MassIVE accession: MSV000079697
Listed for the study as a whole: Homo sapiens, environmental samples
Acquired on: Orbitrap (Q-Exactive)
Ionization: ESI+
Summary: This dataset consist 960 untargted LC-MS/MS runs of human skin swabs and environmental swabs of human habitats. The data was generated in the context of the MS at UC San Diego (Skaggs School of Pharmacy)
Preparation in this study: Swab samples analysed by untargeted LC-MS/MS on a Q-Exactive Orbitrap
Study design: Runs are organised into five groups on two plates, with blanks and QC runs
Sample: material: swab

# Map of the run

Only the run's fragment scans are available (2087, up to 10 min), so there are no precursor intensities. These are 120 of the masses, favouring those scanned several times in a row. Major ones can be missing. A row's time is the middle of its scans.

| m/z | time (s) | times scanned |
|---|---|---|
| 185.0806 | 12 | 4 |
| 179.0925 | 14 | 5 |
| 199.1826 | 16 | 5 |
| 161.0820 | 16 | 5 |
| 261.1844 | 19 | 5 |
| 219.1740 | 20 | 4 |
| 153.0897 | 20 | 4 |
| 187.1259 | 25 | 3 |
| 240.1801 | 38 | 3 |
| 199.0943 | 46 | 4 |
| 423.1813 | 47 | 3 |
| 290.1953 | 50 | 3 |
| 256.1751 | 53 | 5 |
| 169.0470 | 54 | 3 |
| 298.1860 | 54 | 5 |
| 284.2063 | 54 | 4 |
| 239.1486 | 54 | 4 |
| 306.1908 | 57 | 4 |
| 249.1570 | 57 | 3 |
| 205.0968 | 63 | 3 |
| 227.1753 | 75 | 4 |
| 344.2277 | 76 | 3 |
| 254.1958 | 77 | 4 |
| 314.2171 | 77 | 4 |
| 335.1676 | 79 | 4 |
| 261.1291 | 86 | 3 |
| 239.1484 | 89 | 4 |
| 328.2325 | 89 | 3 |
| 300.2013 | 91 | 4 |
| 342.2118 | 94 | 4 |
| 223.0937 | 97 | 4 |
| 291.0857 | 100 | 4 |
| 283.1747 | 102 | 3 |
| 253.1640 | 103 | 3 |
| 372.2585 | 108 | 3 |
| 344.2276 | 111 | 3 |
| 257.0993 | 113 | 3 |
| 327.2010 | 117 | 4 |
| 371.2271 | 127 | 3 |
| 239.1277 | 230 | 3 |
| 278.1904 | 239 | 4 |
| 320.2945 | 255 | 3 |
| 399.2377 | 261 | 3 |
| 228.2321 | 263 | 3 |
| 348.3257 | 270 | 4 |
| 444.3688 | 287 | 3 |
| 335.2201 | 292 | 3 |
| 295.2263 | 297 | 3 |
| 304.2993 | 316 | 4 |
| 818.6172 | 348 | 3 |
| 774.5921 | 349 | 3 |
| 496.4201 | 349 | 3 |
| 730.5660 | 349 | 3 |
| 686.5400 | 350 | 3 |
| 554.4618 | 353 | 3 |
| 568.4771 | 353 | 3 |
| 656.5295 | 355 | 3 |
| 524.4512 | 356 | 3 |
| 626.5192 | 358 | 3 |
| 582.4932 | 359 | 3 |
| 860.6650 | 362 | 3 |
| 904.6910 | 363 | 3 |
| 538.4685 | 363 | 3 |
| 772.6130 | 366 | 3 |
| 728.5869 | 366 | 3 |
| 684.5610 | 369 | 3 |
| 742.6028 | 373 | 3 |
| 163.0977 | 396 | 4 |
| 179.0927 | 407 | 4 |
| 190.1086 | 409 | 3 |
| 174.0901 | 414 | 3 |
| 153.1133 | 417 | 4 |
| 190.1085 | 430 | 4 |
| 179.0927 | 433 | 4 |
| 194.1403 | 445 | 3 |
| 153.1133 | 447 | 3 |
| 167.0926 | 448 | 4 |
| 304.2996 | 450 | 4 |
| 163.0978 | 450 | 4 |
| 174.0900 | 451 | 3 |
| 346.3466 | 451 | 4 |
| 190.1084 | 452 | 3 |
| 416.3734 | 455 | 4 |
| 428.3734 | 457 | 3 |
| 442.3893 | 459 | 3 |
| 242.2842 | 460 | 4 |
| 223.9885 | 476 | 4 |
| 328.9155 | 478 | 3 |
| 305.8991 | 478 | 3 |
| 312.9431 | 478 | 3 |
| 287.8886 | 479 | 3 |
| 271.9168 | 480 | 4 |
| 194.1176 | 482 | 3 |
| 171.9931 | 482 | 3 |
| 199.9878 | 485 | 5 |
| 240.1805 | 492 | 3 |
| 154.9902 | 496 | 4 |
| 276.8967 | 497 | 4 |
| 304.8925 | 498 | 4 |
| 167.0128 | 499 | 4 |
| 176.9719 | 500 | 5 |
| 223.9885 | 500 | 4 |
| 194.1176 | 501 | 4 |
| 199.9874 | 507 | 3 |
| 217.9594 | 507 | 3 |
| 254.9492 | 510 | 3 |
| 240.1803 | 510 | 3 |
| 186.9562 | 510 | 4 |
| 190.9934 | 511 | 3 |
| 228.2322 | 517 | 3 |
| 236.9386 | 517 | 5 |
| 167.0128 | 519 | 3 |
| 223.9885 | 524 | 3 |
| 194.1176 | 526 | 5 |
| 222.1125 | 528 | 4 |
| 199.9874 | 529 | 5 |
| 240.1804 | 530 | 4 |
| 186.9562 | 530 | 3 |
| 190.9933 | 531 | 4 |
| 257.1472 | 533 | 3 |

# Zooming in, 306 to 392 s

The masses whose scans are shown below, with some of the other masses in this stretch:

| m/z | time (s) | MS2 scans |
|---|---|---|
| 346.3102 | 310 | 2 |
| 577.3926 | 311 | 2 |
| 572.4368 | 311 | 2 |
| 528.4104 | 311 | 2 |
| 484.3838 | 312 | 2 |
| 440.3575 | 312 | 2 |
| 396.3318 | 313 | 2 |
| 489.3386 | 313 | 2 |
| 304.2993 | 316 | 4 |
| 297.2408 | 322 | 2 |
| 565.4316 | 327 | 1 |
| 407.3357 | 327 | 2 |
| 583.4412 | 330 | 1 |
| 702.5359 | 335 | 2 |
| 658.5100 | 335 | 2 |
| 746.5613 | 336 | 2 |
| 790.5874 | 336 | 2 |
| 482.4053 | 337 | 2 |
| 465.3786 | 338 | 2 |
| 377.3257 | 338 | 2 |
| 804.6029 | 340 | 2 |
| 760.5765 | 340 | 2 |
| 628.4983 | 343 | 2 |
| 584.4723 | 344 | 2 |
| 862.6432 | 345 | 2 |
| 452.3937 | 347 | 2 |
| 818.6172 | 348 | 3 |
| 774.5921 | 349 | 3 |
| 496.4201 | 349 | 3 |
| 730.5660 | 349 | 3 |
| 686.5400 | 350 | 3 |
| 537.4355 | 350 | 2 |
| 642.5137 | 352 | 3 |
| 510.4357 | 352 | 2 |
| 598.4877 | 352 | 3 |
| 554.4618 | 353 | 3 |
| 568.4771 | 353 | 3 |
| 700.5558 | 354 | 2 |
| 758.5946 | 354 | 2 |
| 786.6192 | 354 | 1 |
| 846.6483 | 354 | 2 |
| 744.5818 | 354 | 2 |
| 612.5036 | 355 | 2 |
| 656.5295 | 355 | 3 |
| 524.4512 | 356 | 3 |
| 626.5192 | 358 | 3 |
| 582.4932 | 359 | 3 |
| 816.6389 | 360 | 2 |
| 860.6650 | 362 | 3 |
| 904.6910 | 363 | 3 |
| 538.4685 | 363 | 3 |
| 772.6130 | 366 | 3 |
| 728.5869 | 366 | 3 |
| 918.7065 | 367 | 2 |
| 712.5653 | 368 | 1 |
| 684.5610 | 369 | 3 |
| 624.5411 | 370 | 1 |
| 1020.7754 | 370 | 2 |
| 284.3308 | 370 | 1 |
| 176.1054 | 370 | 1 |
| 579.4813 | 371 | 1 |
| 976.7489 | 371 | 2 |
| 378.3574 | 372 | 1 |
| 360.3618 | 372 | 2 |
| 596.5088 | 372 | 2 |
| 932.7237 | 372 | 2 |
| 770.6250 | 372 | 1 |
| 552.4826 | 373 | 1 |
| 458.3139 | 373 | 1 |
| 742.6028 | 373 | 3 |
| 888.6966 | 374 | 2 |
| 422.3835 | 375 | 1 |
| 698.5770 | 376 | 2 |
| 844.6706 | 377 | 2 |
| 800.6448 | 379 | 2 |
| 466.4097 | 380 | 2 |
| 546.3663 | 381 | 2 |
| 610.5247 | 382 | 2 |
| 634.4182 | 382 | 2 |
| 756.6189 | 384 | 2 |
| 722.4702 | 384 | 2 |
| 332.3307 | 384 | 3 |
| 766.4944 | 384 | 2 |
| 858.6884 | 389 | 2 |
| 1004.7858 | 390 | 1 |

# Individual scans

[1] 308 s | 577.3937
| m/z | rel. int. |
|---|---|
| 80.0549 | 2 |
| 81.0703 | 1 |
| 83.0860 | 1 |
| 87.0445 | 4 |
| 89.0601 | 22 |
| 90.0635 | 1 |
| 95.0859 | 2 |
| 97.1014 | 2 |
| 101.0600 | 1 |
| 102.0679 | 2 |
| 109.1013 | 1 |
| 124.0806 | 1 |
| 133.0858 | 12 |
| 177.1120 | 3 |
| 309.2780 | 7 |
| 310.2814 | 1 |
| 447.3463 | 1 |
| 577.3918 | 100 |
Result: Likely formula C28H58O10 ([M+Na]+, ion C28H58NaO10+). Another ion of the same compound would help confirm this. Confidence 0.80.
Peak formulas, by exact mass: 81.0703 = C6H9+; 83.0860 = C6H11+; 87.0445 = C4H7O2+; 89.0601 = C4H9O2+; 95.0859 = C7H11+; 97.1014 = C7H13+; 101.0600 = C5H9O2+; 109.1013 = C8H13+; 309.2780 = C18H38NaO2+; 577.3918 = precursor

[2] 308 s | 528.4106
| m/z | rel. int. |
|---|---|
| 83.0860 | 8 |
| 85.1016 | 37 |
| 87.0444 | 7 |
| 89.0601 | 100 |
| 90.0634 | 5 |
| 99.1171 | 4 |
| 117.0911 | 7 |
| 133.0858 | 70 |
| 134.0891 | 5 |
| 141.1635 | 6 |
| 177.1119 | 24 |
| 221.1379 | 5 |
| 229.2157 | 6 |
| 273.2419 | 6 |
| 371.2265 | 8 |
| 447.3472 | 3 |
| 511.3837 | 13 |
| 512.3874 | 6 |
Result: [M+NH4]+ of C26H54O9; a weak lead is CCCCCCCCCCOCCOCCOCCOCCOCCOCCOCCOCCO or something close to it. Confidence 0.57.
Peak formulas, by exact mass: 83.0860 = C6H11+; 85.1016 = C6H13+; 87.0444 = C4H7O2+; 89.0601 = C4H9O2+; 99.1171 = C7H15+; 117.0911 = C6H13O2+; 141.1635 = C10H21+; 221.1379 = C10H21O5+; 229.2157 = C14H29O2+; 273.2419 = C16H33O3+; 511.3837 = C26H55O9+

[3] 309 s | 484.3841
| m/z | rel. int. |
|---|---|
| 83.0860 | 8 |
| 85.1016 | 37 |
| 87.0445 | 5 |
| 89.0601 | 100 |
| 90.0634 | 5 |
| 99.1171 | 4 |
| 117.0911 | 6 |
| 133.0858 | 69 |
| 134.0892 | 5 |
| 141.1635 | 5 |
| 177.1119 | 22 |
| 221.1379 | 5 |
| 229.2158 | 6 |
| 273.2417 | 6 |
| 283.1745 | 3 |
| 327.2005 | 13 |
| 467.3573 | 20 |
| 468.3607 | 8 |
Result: [M+NH4]+ of C24H50O8; a weak lead is CCCCCCCCCCOCCOCCOCCOCCOCCOCCOCCO or something close to it. Confidence 0.51.
Peak formulas, by exact mass: 83.0860 = C6H11+; 85.1016 = C6H13+; 87.0445 = C4H7O2+; 89.0601 = C4H9O2+; 99.1171 = C7H15+; 117.0911 = C6H13O2+; 141.1635 = C10H21+; 221.1379 = C10H21O5+; 229.2158 = C14H29O2+; 467.3573 = C24H51O8+

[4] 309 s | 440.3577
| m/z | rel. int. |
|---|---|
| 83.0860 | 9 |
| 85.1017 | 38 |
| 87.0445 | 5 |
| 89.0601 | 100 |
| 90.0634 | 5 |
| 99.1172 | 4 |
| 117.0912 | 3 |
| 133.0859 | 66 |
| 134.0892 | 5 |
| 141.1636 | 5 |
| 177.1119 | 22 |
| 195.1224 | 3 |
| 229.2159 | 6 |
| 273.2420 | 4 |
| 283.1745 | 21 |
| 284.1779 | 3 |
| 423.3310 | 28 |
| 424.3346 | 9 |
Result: [M+NH4]+ of C22H46O7; a weak lead is CCCCCCCCCCOCCOCCOCCOCCOCCOCCO or something close to it. Confidence 0.51. Likely class: Organooxygen compounds.
Peak formulas, by exact mass: 83.0860 = C6H11+; 85.1017 = C6H13+; 87.0445 = C4H7O2+; 89.0601 = C4H9O2+; 99.1172 = C7H15+; 141.1636 = C10H21+; 229.2159 = C14H29O2+; 423.3310 = C22H47O7+
Ranked candidates for C22H46O7 [M+NH4]+: CCCCCCCCCCOCCOCCOCCOCCOCCOCCO (0.40); CC(C)CCCCCCCOCCOCCOCCOCCOCCOCCO (0.06); not listed (0.54)

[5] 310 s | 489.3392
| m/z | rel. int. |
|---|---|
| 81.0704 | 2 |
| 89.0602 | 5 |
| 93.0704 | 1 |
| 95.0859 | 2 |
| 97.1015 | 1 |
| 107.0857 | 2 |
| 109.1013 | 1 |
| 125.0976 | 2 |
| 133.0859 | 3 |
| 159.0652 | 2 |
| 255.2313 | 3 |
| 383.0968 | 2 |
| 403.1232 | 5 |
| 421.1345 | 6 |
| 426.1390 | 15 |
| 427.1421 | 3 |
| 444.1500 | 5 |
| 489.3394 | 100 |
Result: Elutes with scan 3, and the two masses fit one molecule, C24H50O8, as [M+NH4]+ there and [M+Na]+ here. That would make the ion C24H50NaO8+.

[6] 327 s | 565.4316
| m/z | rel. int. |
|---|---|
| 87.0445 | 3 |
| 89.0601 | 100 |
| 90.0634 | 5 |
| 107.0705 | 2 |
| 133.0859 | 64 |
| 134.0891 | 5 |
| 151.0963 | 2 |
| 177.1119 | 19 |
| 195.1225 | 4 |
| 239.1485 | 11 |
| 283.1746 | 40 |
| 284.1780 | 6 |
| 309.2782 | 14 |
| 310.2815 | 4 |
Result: Likely formula C30H60O9 ([M+H]+, ion C30H61O9+). Confidence 0.73.
Peak formulas, by exact mass: 89.0601 = C4H9O2+; 195.1225 = C8H19O5+; 239.1485 = C10H23O6+; 283.1746 = C12H27O7+; 309.2782 = C20H37O2+
Ranked candidates for C30H60O9 [M+H]+: CCCCCCC(O)CCCCCCCCCCC(=O)OCCOCCOCCOCCOCCOCCO (in silico) (0.16); not listed (0.84)

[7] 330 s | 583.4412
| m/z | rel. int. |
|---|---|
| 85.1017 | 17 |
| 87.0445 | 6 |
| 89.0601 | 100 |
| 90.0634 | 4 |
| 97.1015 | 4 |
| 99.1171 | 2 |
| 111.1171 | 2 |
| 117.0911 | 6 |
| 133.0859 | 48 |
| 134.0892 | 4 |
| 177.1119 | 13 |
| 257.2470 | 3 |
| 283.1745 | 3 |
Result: Likely Polidocanol, CCCCCCCCCCCCOCCOCCOCCOCCOCCOCCOCCOCCOCCO or a close isomer (C30H62O10, [M+H]+). Confidence 0.83.
Peak formulas, by exact mass: 85.1017 = C6H13+; 87.0445 = C4H7O2+; 89.0601 = C4H9O2+; 117.0911 = C6H13O2+

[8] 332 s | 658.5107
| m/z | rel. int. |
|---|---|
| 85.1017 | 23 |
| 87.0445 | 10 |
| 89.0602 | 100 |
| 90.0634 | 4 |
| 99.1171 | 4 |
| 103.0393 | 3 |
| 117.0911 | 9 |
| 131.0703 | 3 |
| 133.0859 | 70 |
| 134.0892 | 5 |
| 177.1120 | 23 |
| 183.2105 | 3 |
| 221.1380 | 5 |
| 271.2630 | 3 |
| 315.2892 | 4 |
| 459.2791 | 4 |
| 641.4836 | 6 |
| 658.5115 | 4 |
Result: [M+NH4]+ of C33H68O11; a weak lead is C13-Alcohol-10-ethoxylate, CCCCCCCCCCCCCOCCOCCOCCOCCOCCOCCOCCOCCOCCOCCO or something close to it. Confidence 0.52.
Peak formulas, by exact mass: 85.1017 = C6H13+; 87.0445 = C4H7O2+; 89.0602 = C4H9O2+; 117.0911 = C6H13O2+; 221.1380 = C10H21O5+; 459.2791 = C20H43O11+; 641.4836 = C33H69O11+; 658.5115 = precursor
Ranked candidates for C33H68O11 [M+NH4]+: C13-Alcohol-10-ethoxylate, CCCCCCCCCCCCCOCCOCCOCCOCCOCCOCCOCCOCCOCCOCCO (0.41); CC(C)CCCCCCCCCCOCCOCCOCCOCCOCCOCCOCCOCCOCCOCCO (0.05); not listed (0.54)

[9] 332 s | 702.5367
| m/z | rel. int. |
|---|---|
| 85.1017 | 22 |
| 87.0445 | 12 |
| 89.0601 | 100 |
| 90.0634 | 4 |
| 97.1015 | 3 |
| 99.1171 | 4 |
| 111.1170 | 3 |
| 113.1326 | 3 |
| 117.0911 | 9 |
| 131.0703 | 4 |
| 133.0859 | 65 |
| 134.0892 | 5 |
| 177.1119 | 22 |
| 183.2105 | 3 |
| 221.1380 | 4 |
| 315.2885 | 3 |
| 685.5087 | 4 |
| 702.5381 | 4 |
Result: Likely formula C35H72O12 ([M+NH4]+, ion C35H76NO12+). Confidence 0.80.
Peak formulas, by exact mass: 85.1017 = C6H13+; 87.0445 = C4H7O2+; 89.0601 = C4H9O2+; 117.0911 = C6H13O2+; 221.1380 = C10H21O5+; 702.5381 = precursor
Ranked candidates for C35H72O12 [M+NH4]+: CCCCCCCCCCCCCOCCOCCOCCOCCOCCOCCOCCOCCOCCOCCOCCO (0.47); CC(C)CCCCCCCCCCOCCOCCOCCOCCOCCOCCOCCOCCOCCOCCOCCO (0.04); not listed (0.49)

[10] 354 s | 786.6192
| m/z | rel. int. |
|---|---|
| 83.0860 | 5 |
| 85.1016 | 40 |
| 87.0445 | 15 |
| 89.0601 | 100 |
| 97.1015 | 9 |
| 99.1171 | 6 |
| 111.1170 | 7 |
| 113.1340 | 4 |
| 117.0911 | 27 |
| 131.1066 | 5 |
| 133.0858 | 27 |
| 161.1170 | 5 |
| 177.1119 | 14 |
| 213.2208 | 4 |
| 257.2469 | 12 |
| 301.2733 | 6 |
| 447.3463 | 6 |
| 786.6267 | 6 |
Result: Fragments with one fitting formula: 117.0911 C6H13O2+, 111.1170 C8H15+, 99.1171 C7H15+, 97.1015 C7H13+, 89.0601 C4H9O2+, 87.0445 C4H7O2+, 85.1016 C6H13+, 83.0860 C6H11+. Often a marker: 89.0601 (polyethylene glycol unit); isomers are possible.

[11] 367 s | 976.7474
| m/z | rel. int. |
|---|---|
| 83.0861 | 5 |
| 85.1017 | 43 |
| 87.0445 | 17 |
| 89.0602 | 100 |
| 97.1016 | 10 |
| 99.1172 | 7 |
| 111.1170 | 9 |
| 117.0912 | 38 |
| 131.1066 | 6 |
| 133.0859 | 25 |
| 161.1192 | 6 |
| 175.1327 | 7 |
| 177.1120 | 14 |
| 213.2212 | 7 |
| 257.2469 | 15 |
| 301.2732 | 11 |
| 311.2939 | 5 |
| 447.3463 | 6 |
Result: Fragments with one fitting formula: 131.1066 C7H15O2+, 117.0912 C6H13O2+, 111.1170 C8H15+, 99.1172 C7H15+, 97.1016 C7H13+, 89.0602 C4H9O2+, 87.0445 C4H7O2+, 85.1017 C6H13+, 83.0861 C6H11+. Often a marker: 89.0602 (polyethylene glycol unit); isomers are possible.

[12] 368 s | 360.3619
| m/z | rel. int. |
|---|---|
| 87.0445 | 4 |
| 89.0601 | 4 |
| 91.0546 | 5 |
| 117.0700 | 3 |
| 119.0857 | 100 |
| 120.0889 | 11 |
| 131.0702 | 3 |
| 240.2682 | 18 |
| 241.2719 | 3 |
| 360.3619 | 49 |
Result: [M]+ of C25H46N; a weak lead is (4-ethylphenyl)methyl-dimethyl-tetradecylazanium, CCCCCCCCCCCCCC[N+](C)(C)Cc1ccc(CC)cc1 or something close to it. Confidence 0.61. Likely class: Benzene and substituted derivatives.
Peak formulas, by exact mass: 91.0546 = C7H7+; 119.0857 = C9H11+; 240.2682 = C16H34N+; 360.3619 = precursor

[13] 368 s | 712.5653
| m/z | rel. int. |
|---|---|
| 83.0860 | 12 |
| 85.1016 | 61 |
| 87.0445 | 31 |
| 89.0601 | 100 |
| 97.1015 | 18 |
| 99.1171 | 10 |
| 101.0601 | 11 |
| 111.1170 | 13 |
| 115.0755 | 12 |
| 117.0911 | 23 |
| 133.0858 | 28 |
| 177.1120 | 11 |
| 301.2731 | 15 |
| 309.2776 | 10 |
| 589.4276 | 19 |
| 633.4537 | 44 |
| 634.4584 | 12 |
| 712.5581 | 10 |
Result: Fragments with one fitting formula: 117.0911 C6H13O2+, 115.0755 C6H11O2+, 111.1170 C8H15+, 101.0601 C5H9O2+, 99.1171 C7H15+, 97.1015 C7H13+, 89.0601 C4H9O2+, 87.0445 C4H7O2+, 85.1016 C6H13+, 83.0860 C6H11+. Often a marker: 89.0601 (polyethylene glycol unit); isomers are possible.

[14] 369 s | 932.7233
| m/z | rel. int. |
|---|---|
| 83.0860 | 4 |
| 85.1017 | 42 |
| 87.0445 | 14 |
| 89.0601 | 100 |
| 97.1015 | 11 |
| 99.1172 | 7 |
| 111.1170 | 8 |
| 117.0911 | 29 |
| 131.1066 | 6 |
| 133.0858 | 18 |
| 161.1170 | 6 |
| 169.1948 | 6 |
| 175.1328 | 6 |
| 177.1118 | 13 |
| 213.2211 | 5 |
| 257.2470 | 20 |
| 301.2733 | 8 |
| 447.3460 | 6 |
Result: Ion formula probably C48H102NO15+. Confidence 0.72.
Peak formulas, by exact mass: 83.0860 = C6H11+; 85.1017 = C6H13+; 87.0445 = C4H7O2+; 89.0601 = C4H9O2+; 97.1015 = C7H13+; 99.1172 = C7H15+; 111.1170 = C8H15+; 117.0911 = C6H13O2+; 131.1066 = C7H15O2+; 161.1170 = C8H17O3+; 169.1948 = C12H25+; 175.1328 = C9H19O3+; 213.2211 = C14H29O+; 257.2470 = C16H33O2+; 301.2733 = C18H37O3+; 447.3460 = C28H47O4+

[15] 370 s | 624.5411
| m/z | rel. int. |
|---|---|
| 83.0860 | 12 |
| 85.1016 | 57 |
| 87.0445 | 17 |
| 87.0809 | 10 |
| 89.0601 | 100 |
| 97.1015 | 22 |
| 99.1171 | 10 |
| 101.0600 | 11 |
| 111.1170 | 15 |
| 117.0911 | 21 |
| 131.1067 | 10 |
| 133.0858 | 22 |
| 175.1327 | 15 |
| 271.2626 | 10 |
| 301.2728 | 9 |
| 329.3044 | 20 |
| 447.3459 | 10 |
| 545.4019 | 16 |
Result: Fragments with one fitting formula: 131.1067 C7H15O2+, 117.0911 C6H13O2+, 111.1170 C8H15+, 101.0600 C5H9O2+, 99.1171 C7H15+, 97.1015 C7H13+, 89.0601 C4H9O2+, 87.0809 C5H11O+, 87.0445 C4H7O2+, 85.1016 C6H13+, 83.0860 C6H11+. Often a marker: 89.0601 (polyethylene glycol unit); isomers are possible.

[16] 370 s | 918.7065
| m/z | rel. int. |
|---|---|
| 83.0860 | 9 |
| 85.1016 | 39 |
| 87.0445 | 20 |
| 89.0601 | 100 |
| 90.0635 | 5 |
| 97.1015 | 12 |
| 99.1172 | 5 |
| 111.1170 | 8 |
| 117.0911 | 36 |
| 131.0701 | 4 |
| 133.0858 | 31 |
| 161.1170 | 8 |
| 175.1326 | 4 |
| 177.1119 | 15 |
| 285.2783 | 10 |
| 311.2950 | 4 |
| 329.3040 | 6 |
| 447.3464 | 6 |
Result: Fragments with one fitting formula: 117.0911 C6H13O2+, 111.1170 C8H15+, 99.1172 C7H15+, 97.1015 C7H13+, 89.0601 C4H9O2+, 87.0445 C4H7O2+, 85.1016 C6H13+, 83.0860 C6H11+. Often a marker: 89.0601 (polyethylene glycol unit); isomers are possible.

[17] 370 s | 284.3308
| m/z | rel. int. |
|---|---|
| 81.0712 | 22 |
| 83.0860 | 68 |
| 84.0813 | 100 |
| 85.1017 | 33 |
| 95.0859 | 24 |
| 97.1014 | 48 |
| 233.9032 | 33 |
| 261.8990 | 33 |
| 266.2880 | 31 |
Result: Candidate ion formulas, none certain: C19H42N+ 0.72. Under C19H42N+: fragments: 97.1014 C7H13+, 85.1017 C6H13+, 83.0860 C6H11+.

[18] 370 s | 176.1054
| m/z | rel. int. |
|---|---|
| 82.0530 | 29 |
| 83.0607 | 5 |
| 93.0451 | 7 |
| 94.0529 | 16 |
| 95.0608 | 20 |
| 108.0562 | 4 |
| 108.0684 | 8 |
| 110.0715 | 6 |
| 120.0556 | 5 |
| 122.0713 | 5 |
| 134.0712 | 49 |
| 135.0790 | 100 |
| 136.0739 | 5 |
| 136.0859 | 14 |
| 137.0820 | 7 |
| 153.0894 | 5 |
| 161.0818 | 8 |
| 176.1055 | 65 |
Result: Fragments with one fitting formula: 134.0712 C7H8N3+, 122.0713 C6H8N3+, 120.0556 C6H6N3+, 110.0715 C5H8N3+.

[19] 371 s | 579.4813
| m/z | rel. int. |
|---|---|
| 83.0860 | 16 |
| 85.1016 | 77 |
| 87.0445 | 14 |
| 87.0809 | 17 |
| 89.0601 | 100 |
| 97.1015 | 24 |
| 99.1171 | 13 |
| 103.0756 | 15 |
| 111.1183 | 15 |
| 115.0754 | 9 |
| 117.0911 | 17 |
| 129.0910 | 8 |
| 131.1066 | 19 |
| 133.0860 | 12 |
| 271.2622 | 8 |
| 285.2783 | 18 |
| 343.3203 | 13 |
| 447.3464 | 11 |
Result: [M+H]+ of C32H66O8; a weak lead is CCCCCCCCCCCCCCOCC(C)OCC(C)OCC(C)OCC(C)OCCOCCOCCO or something close to it. Confidence 0.51. Likely class: Organooxygen compounds.
Peak formulas, by exact mass: 83.0860 = C6H11+; 85.1016 = C6H13+; 87.0445 = C4H7O2+; 87.0809 = C5H11O+; 97.1015 = C7H13+; 99.1171 = C7H15+; 103.0756 = C5H11O2+; 115.0754 = C6H11O2+; 117.0911 = C6H13O2+; 129.0910 = C7H13O2+; 131.1066 = C7H15O2+; 285.2783 = C18H37O2+; 343.3203 = C21H43O3+
Ranked candidates for C32H66O8 [M+H]+: CCCCCCCCCCCCCCOCC(C)OCC(C)OCC(C)OCC(C)OCCOCCOCCO (0.38); CCCCCCCCCCCCCOCC(C)OCC(C)OCC(C)OCC(C)OCC(C)OCCOCCO (0.08); not listed (0.54)

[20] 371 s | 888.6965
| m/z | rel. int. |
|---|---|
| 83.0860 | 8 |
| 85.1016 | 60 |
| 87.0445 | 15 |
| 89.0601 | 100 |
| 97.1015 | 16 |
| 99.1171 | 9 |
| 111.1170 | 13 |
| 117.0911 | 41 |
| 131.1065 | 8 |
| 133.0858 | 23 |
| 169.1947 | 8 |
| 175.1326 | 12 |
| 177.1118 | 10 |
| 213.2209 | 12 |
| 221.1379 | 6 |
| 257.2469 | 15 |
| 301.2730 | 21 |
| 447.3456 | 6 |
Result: Likely formula C46H94O14 ([M+NH4]+, ion C46H98NO14+). Confidence 0.79.
Peak formulas, by exact mass: 83.0860 = C6H11+; 85.1016 = C6H13+; 87.0445 = C4H7O2+; 89.0601 = C4H9O2+; 97.1015 = C7H13+; 99.1171 = C7H15+; 111.1170 = C8H15+; 117.0911 = C6H13O2+; 131.1065 = C7H15O2+; 169.1947 = C12H25+; 175.1326 = C9H19O3+; 213.2209 = C14H29O+; 221.1379 = C10H21O5+

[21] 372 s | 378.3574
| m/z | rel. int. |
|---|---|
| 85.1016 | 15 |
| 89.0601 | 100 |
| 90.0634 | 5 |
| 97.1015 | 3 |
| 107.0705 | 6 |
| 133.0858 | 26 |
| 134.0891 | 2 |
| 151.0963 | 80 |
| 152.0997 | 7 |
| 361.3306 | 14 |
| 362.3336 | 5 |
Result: [M+NH4]+ of C21H44O4; a weak lead is 2-[2-(2-pentadecoxyethoxy)ethoxy]ethanol, CCCCCCCCCCCCCCCOCCOCCOCCO or something close to it. Confidence 0.66.
Peak formulas, by exact mass: 85.1016 = C6H13+; 107.0705 = C4H11O3+; 151.0963 = C6H15O4+; 361.3306 = C21H45O4+

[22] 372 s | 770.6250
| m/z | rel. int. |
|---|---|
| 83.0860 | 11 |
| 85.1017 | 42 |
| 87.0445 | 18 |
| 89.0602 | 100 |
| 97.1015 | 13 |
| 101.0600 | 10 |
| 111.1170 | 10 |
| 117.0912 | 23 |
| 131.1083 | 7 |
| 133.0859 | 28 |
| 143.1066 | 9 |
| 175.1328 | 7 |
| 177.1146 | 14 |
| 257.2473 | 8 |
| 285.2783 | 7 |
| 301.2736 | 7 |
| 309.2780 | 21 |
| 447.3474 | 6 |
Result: Fragments with one fitting formula: 143.1066 C8H15O2+, 117.0912 C6H13O2+, 111.1170 C8H15+, 101.0600 C5H9O2+, 97.1015 C7H13+, 89.0602 C4H9O2+, 87.0445 C4H7O2+, 85.1017 C6H13+, 83.0860 C6H11+. Often a marker: 89.0602 (polyethylene glycol unit); isomers are possible.

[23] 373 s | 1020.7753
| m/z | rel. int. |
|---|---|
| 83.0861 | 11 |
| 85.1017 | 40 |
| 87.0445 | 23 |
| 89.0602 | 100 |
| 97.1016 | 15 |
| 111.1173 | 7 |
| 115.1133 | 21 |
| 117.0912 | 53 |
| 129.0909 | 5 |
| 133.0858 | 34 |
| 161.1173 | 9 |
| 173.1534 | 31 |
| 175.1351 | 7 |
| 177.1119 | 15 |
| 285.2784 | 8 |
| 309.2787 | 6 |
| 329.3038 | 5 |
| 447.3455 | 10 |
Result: Likely formula C52H106O17 ([M+NH4]+, ion C52H110NO17+). Confidence 0.77.
Peak formulas, by exact mass: 83.0861 = C6H11+; 85.1017 = C6H13+; 87.0445 = C4H7O2+; 89.0602 = C4H9O2+; 97.1016 = C7H13+; 111.1173 = C8H15+; 117.0912 = C6H13O2+; 129.0909 = C7H13O2+; 161.1173 = C8H17O3+; 173.1534 = C10H21O2+; 285.2784 = C18H37O2+; 309.2787 = C20H37O2+

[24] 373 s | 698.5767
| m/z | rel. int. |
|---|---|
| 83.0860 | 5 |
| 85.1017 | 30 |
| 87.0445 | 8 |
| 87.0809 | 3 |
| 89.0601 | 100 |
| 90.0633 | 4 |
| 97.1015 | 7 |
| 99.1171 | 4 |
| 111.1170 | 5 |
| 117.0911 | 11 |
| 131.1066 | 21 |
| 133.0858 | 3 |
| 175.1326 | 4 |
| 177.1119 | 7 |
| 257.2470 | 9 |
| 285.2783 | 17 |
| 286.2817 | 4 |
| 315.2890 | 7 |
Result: Likely formula C37H76O10 ([M+NH4]+, ion C37H80NO10+). Confidence 0.82.
Peak formulas, by exact mass: 83.0860 = C6H11+; 85.1017 = C6H13+; 87.0445 = C4H7O2+; 97.1015 = C7H13+; 111.1170 = C8H15+; 117.0911 = C6H13O2+; 131.1066 = C7H15O2+; 175.1326 = C9H19O3+; 257.2470 = C16H33O2+; 285.2783 = C18H37O2+; 315.2890 = C19H39O3+
Ranked candidates for C37H76O10 [M+NH4]+: CCCCCCCCCCCCCCOCC(C)OCC(C)OCC(C)OCC(C)OCC(C)OCCOCCOCCOCCO (0.10); not listed (0.90)

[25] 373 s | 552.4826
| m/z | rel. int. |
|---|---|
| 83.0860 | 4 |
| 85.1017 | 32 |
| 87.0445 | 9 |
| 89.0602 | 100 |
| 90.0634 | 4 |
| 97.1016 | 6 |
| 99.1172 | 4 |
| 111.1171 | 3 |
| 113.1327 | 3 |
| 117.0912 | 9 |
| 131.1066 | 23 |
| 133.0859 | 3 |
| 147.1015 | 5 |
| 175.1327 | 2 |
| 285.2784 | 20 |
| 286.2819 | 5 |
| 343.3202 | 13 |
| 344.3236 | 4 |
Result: Likely formula C30H62O7 ([M+NH4]+, ion C30H66NO7+). Confidence 0.95.
Peak formulas, by exact mass: 83.0860 = C6H11+; 85.1017 = C6H13+; 87.0445 = C4H7O2+; 97.1016 = C7H13+; 99.1172 = C7H15+; 117.0912 = C6H13O2+; 131.1066 = C7H15O2+; 147.1015 = C7H15O3+; 285.2784 = C18H37O2+
Ranked candidates for C30H62O7 [M+NH4]+: CCCCCCCCCCCCCCOCC(C)OCC(C)OCC(C)OCC(C)OCCOCCO (0.07); CCCCCCCCCCCCCCOCCOCCOCC(C)OCC(C)OCC(C)OCC(C)O (in silico) (0.04); not listed (0.89)

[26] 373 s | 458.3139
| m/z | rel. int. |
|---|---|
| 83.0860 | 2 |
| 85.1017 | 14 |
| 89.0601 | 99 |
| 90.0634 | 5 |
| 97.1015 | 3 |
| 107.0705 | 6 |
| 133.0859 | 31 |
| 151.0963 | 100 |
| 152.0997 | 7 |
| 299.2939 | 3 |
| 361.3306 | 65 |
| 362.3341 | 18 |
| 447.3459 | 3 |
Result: Likely 2-[2-(2-pentadecoxyethoxy)ethoxy]ethyl hydrogen sulfate, CCCCCCCCCCCCCCCOCCOCCOCCOS(=O)(=O)O or a close isomer (C21H44O7S, [M+NH4]+). Confidence 0.71.
Peak formulas, by exact mass: 85.1017 = C6H13+; 89.0601 = C4H9O2+; 107.0705 = C4H11O3+; 151.0963 = C6H15O4+; 361.3306 = C21H45O4+

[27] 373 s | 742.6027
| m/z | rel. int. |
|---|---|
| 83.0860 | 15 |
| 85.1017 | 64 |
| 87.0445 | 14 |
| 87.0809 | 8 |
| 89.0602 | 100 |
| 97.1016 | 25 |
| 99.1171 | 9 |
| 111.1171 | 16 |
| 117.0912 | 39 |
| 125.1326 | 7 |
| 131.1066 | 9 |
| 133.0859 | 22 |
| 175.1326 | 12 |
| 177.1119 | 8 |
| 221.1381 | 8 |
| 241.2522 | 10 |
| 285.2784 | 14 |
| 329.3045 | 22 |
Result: Likely formula C39H80O11 ([M+NH4]+, ion C39H84NO11+). Confidence 0.87.
Peak formulas, by exact mass: 83.0860 = C6H11+; 85.1017 = C6H13+; 87.0445 = C4H7O2+; 87.0809 = C5H11O+; 97.1016 = C7H13+; 99.1171 = C7H15+; 111.1171 = C8H15+; 117.0912 = C6H13O2+; 125.1326 = C9H17+; 131.1066 = C7H15O2+; 175.1326 = C9H19O3+; 241.2522 = C16H33O+; 285.2784 = C18H37O2+; 329.3045 = C20H41O3+

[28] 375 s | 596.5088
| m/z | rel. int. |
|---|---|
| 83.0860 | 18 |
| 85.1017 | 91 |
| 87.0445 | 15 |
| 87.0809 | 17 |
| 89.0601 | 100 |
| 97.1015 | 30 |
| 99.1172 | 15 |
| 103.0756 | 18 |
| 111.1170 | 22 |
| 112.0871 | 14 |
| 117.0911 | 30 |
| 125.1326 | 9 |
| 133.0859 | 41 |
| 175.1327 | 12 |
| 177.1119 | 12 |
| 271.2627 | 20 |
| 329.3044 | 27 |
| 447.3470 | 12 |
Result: Comes out with scan 19, and together they fit one molecule, C32H66O8, as [M+H]+ there and [M+NH4]+ here. That would make the ion C32H70NO8+.
Peak formulas, by exact mass: 83.0860 = C6H11+; 85.1017 = C6H13+; 87.0445 = C4H7O2+; 87.0809 = C5H11O+; 97.1015 = C7H13+; 99.1172 = C7H15+; 103.0756 = C5H11O2+; 111.1170 = C8H15+; 117.0911 = C6H13O2+; 125.1326 = C9H17+; 175.1327 = C9H19O3+; 271.2627 = C17H35O2+
Ranked candidates for C32H66O8 [M+NH4]+: CCCCCCCCCCCCCCOCC(C)OCC(C)OCC(C)OCC(C)OCCOCCOCCO (0.26); not listed (0.74)

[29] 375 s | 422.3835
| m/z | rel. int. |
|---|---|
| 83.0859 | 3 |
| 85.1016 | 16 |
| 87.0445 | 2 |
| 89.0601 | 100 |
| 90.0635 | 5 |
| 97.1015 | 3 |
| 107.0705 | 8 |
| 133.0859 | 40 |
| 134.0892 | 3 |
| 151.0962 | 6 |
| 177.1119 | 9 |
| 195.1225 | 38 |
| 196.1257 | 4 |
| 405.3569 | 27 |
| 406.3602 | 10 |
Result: [M+NH4]+ of C23H48O5; a weak lead is 2-[2-[2-(2-pentadecoxyethoxy)ethoxy]ethoxy]ethanol, CCCCCCCCCCCCCCCOCCOCCOCCOCCO or something close to it. Confidence 0.53.
Peak formulas, by exact mass: 85.1016 = C6H13+; 107.0705 = C4H11O3+; 151.0962 = C6H15O4+; 195.1225 = C8H19O5+; 405.3569 = C23H49O5+

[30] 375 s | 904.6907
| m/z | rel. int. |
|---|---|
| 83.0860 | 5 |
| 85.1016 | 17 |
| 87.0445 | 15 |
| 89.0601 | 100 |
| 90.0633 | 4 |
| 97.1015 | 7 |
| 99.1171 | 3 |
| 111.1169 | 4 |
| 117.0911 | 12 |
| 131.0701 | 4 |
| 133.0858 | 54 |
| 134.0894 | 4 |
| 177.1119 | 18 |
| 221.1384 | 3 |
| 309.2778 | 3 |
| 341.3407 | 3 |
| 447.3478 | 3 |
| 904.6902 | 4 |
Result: Likely formula C46H94O15 ([M+NH4]+, ion C46H98NO15+). Confidence 0.88. Likely class: Organooxygen compounds.
Peak formulas, by exact mass: 83.0860 = C6H11+; 85.1016 = C6H13+; 87.0445 = C4H7O2+; 89.0601 = C4H9O2+; 97.1015 = C7H13+; 117.0911 = C6H13O2+; 904.6902 = precursor
Ranked candidates for C46H94O15 [M+NH4]+: CCCCCCCCCCCCCCCCCCOCCOCCOCCOCCOCCOCCOCCOCCOCCOCCOCCOCCOCCOCCO (0.48); not listed (0.52)

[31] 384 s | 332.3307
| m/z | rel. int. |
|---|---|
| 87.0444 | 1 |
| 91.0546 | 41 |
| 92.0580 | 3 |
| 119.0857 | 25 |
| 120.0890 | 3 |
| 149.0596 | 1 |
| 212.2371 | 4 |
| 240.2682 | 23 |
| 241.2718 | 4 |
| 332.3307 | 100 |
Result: Composition C23H42N+; not identified further. Confidence 1.00. Likely class: Benzene and substituted derivatives.
Peak formulas, by exact mass: 91.0546 = C7H7+; 119.0857 = C9H11+; 212.2371 = C14H30N+; 240.2682 = C16H34N+; 332.3307 = precursor

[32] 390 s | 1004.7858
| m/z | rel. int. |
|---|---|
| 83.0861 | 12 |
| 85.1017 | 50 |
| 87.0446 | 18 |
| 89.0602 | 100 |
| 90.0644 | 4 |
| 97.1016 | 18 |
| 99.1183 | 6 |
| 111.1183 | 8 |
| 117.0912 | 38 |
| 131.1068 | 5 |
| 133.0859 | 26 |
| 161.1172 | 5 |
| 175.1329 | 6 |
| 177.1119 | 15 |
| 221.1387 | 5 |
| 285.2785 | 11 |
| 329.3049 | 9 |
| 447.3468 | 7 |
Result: Fragments with one fitting formula: 161.1172 C8H17O3+, 131.1068 C7H15O2+, 117.0912 C6H13O2+, 97.1016 C7H13+, 89.0602 C4H9O2+, 87.0446 C4H7O2+, 85.1017 C6H13+, 83.0861 C6H11+. Often a marker: 89.0602 (polyethylene glycol unit); isomers are possible.

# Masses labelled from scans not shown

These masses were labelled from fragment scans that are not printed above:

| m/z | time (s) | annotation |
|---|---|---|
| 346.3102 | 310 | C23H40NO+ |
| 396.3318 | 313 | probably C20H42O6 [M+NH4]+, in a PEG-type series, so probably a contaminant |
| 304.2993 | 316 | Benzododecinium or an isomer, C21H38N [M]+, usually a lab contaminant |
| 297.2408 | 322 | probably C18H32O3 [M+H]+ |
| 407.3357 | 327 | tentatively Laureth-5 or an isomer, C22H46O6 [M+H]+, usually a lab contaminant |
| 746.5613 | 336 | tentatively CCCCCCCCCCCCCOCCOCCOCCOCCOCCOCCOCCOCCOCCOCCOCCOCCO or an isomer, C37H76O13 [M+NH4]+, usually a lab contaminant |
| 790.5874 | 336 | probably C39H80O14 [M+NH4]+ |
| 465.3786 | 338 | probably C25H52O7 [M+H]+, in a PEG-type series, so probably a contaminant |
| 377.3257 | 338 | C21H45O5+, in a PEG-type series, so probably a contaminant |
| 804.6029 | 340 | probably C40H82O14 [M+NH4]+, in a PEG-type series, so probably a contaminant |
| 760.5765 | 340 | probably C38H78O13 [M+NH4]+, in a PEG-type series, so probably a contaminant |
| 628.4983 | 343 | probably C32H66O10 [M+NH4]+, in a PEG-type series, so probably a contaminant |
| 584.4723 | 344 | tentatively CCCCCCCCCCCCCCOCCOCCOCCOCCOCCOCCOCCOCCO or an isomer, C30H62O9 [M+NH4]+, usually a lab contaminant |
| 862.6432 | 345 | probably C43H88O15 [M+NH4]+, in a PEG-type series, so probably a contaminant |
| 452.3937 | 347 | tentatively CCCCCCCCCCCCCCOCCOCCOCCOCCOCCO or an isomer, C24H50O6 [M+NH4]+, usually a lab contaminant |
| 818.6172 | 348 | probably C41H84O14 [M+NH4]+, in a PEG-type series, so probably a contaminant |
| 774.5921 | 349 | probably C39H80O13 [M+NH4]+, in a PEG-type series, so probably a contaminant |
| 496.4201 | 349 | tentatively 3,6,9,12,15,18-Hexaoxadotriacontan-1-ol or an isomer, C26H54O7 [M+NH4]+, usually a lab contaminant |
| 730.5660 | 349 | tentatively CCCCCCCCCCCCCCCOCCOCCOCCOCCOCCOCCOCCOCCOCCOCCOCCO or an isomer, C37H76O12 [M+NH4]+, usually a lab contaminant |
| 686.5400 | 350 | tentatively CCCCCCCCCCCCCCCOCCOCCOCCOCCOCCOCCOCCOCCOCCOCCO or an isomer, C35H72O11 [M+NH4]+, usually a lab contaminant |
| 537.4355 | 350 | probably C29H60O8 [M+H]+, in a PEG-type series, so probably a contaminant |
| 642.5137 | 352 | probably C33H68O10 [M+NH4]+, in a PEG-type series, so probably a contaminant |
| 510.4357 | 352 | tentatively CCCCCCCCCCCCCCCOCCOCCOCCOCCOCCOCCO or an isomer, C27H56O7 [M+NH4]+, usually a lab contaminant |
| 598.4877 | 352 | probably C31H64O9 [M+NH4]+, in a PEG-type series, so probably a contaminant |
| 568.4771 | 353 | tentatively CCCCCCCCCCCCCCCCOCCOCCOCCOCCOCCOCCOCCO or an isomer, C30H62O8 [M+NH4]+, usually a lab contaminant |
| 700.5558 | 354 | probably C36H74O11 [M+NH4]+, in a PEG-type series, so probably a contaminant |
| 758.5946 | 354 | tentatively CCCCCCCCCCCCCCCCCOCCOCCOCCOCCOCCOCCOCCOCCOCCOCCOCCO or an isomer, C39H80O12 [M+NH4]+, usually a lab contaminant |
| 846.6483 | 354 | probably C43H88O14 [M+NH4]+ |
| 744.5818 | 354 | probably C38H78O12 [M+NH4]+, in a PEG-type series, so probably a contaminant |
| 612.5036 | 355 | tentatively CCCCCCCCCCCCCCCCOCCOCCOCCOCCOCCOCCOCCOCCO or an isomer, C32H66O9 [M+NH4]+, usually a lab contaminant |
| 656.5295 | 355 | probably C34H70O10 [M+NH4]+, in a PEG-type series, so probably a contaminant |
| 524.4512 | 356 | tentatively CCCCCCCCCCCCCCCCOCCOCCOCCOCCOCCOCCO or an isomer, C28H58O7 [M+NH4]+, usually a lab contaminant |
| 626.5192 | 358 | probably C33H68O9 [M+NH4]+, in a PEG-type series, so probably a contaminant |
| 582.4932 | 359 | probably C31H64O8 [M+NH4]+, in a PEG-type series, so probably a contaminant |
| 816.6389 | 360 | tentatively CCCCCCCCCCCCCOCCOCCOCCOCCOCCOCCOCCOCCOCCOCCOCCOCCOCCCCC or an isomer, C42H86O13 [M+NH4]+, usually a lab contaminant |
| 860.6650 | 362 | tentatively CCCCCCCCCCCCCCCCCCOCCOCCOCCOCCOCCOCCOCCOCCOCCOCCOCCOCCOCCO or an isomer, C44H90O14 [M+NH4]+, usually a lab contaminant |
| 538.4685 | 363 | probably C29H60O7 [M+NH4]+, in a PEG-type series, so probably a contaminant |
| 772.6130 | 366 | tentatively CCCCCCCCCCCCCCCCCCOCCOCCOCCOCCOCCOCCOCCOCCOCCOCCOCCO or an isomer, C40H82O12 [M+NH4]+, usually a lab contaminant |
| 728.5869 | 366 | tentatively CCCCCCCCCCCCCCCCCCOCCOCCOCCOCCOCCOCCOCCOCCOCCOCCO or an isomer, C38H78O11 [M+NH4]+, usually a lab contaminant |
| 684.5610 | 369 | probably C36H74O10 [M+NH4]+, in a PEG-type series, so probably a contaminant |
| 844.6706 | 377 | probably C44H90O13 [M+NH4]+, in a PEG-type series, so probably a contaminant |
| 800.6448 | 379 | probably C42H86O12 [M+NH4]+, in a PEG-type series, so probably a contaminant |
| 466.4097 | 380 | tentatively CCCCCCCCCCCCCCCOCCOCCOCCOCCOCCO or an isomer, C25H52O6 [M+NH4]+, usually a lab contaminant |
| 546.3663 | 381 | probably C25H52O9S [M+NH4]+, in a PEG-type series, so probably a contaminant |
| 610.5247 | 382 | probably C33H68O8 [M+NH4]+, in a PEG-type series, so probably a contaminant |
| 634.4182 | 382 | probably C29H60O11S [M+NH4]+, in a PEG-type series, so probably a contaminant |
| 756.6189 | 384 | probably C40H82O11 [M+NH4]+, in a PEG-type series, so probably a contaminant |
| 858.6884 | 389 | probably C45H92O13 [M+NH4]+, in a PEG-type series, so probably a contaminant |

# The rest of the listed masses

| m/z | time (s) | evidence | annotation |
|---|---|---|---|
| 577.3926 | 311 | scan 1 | probably C28H58O10 [M+Na]+ |
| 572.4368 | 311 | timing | probably [M+NH4]+ of the molecule that gives 577.3926 (C28H58O10) |
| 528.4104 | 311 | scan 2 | tentatively CCCCCCCCCCOCCOCCOCCOCCOCCOCCOCCOCCO or an isomer, C26H54O9 [M+NH4]+, usually a lab contaminant |
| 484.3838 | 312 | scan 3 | tentatively CCCCCCCCCCOCCOCCOCCOCCOCCOCCOCCO or an isomer, C24H50O8 [M+NH4]+, usually a lab contaminant |
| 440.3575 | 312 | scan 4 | tentatively CCCCCCCCCCOCCOCCOCCOCCOCCOCCO or an isomer, C22H46O7 [M+NH4]+, usually a lab contaminant |
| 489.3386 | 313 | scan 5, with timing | probably [M+Na]+ of the molecule that gives 484.3838 (tentatively CCCCCCCCCCOCCOCCOCCOCCOCCOCCOCCO or an isomer), usually a lab contaminant |
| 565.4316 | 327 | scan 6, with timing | probably [M+H-H2O]+ of the molecule that gives 583.4412 (likely Polidocanol or an isomer), usually a lab contaminant |
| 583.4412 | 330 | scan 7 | likely Polidocanol or an isomer, C30H62O10 [M+H]+, usually a lab contaminant |
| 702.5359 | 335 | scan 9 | probably C35H72O12 [M+NH4]+ |
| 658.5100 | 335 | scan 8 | tentatively C13-Alcohol-10-ethoxylate or an isomer, C33H68O11 [M+NH4]+, usually a lab contaminant |
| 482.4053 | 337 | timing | probably [M+NH4]+ of the molecule that gives 465.3786 (C25H52O7), in a PEG-type series, so probably a contaminant |
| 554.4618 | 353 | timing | probably [M+NH4]+ of the molecule that gives 537.4355 (C29H60O8), in a PEG-type series, so probably a contaminant |
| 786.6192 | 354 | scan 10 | unassigned |
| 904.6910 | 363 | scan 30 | probably C46H94O15 [M+NH4]+, in a PEG-type series, so probably a contaminant |
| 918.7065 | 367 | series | likely a PEG-type polymer or detergent, one of a series 44.026 Da apart in neutral mass |
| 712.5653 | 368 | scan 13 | unassigned |
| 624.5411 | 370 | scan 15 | unassigned |
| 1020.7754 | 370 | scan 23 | probably C52H106O17 [M+NH4]+, in a PEG-type series, so probably a contaminant |
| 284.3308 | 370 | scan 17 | unassigned |
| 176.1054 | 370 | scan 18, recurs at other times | unassigned (perhaps background, or a peak's tail) |
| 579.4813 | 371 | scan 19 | tentatively CCCCCCCCCCCCCCOCC(C)OCC(C)OCC(C)OCC(C)OCCOCCOCCO or an isomer, C32H66O8 [M+H]+, usually a lab contaminant |
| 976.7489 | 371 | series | likely a PEG-type polymer or detergent, one of a series 44.026 Da apart in neutral mass |
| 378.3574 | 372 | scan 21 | tentatively 2-[2-(2-pentadecoxyethoxy)ethoxy]ethanol or an isomer, C21H44O4 [M+NH4]+, usually a lab contaminant |
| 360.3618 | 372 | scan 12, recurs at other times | tentatively (4-ethylphenyl)methyl-dimethyl-tetradecylazanium or an isomer, C25H46N [M]+, usually a lab contaminant (perhaps background, or a peak's tail) |
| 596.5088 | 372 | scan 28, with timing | probably [M+NH4]+ of the molecule that gives 579.4813 (C32H66O8), usually a lab contaminant |
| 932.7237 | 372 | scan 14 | tentatively C48H102NO15+, in a PEG-type series, so probably a contaminant |
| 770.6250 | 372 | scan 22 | unassigned |
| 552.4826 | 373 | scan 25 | probably C30H62O7 [M+NH4]+, in a PEG-type series, so probably a contaminant |
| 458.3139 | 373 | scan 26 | likely 2-[2-(2-pentadecoxyethoxy)ethoxy]ethyl hydrogen sulfate or an isomer, C21H44O7S [M+NH4]+, usually a lab contaminant |
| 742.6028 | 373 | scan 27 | probably C39H80O11 [M+NH4]+, in a PEG-type series, so probably a contaminant |
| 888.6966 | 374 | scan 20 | probably C46H94O14 [M+NH4]+, in a PEG-type series, so probably a contaminant |
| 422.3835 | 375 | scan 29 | tentatively 2-[2-[2-(2-pentadecoxyethoxy)ethoxy]ethoxy]ethanol or an isomer, C23H48O5 [M+NH4]+, usually a lab contaminant |
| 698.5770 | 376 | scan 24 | probably C37H76O10 [M+NH4]+, in a PEG-type series, so probably a contaminant |
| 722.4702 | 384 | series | likely a PEG-type polymer or detergent, one of a series 44.026 Da apart in neutral mass |
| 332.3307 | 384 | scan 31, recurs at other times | C23H42N+ (perhaps background, or a peak's tail) |
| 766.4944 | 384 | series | likely a PEG-type polymer or detergent, one of a series 44.026 Da apart in neutral mass |
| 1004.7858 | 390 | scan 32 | unassigned |

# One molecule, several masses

- At 311 s, 2 masses probably come from one molecule, C28H58O10: 577.3926 [M+Na]+ and 572.4368 [M+NH4]+.
- At 312 s, 2 masses probably come from one molecule, tentatively CCCCCCCCCCOCCOCCOCCOCCOCCOCCOCCO or an isomer (C24H50O8), usually a lab contaminant: 484.3838 [M+NH4]+ and 489.3386 [M+Na]+.
- At 330 s, 2 masses probably come from one molecule, likely Polidocanol or an isomer (C30H62O10), usually a lab contaminant: 583.4412 [M+H]+ and 565.4316 [M+H-H2O]+.
- At 338 s, 2 masses probably come from one molecule, C25H52O7, in a PEG-type series, so probably a contaminant: 465.3786 [M+H]+ and 482.4053 [M+NH4]+.
- At 350 s, 2 masses probably come from one molecule, C29H60O8, in a PEG-type series, so probably a contaminant: 537.4355 [M+H]+ and 554.4618 [M+NH4]+.
- At 371 s, 2 masses probably come from one molecule, tentatively CCCCCCCCCCCCCCOCC(C)OCC(C)OCC(C)OCC(C)OCCOCCOCCO or an isomer (C32H66O8), usually a lab contaminant: 579.4813 [M+H]+ and 596.5088 [M+NH4]+.